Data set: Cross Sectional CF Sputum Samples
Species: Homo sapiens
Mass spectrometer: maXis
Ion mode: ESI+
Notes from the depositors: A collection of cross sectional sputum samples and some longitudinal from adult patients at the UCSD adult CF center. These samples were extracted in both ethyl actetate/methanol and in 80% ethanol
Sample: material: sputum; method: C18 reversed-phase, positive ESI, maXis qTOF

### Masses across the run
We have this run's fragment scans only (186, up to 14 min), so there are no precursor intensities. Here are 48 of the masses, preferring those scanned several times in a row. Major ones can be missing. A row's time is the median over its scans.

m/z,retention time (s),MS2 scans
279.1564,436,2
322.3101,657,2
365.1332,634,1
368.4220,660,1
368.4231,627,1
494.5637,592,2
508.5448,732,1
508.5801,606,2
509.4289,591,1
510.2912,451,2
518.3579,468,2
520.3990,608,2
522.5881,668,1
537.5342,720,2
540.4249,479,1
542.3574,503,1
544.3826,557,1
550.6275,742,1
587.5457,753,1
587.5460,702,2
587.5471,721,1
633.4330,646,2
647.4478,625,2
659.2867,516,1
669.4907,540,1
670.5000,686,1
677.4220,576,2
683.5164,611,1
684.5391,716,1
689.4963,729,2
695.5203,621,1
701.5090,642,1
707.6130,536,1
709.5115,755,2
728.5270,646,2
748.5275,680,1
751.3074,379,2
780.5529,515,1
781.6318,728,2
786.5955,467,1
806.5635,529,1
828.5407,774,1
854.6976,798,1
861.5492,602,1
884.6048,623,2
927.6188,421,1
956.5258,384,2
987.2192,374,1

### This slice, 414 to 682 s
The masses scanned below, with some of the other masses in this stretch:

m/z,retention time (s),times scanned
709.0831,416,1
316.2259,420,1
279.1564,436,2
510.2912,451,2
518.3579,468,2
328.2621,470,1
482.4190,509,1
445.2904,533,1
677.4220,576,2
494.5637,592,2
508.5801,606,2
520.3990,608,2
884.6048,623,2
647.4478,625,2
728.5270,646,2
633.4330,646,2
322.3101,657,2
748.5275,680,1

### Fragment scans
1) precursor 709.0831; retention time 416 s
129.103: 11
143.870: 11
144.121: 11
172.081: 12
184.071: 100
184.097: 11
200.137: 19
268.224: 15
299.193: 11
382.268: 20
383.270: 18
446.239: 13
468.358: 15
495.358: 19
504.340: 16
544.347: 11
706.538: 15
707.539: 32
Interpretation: Not annotated.

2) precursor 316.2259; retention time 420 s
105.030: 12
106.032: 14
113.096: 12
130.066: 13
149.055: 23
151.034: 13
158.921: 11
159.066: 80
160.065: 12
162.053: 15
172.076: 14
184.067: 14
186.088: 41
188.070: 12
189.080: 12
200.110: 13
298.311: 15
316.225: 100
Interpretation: Likely formula C20H29NO2 ([M+H]+, ion C20H30NO2+). Much of the strong signal is not assigned to this ion.

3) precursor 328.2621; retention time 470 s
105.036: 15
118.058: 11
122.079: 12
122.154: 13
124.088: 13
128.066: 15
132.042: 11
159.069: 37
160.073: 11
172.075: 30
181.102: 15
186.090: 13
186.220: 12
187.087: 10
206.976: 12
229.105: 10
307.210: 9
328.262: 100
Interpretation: Likely formula C22H33NO ([M+H]+, ion C22H34NO+).

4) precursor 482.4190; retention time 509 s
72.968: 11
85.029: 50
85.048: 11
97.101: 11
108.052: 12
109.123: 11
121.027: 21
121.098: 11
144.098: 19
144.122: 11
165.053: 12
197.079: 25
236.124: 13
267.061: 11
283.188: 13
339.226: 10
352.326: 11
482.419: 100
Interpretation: Low-mass fragments fit 97.101 C7H13+, 85.029 C4H5O2+.

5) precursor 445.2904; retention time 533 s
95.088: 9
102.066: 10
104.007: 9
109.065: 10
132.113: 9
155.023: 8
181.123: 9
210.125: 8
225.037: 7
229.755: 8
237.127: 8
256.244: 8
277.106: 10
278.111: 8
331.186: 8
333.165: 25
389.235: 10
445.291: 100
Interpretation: Low-mass fragments fit 132.113 C5H14N3O+, 109.065 C7H9O+.

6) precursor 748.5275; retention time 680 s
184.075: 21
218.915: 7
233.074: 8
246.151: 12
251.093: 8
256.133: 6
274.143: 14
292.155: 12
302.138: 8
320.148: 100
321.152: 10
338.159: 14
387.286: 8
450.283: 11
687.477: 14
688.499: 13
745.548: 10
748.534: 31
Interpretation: Tentative composition C43H75NO7P+.

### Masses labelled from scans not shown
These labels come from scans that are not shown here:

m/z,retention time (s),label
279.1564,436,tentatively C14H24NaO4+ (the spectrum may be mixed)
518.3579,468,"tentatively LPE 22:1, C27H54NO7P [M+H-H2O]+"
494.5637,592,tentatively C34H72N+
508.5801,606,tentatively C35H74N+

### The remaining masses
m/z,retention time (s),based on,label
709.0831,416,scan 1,no label
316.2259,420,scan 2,probably C20H29NO2 [M+H]+ (the spectrum may be mixed)
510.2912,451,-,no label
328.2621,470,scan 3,probably C22H33NO [M+H]+
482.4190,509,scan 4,no label
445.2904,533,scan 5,no label
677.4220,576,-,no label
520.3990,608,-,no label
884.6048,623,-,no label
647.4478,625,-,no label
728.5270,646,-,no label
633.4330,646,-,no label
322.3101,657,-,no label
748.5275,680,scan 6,tentatively C43H75NO7P+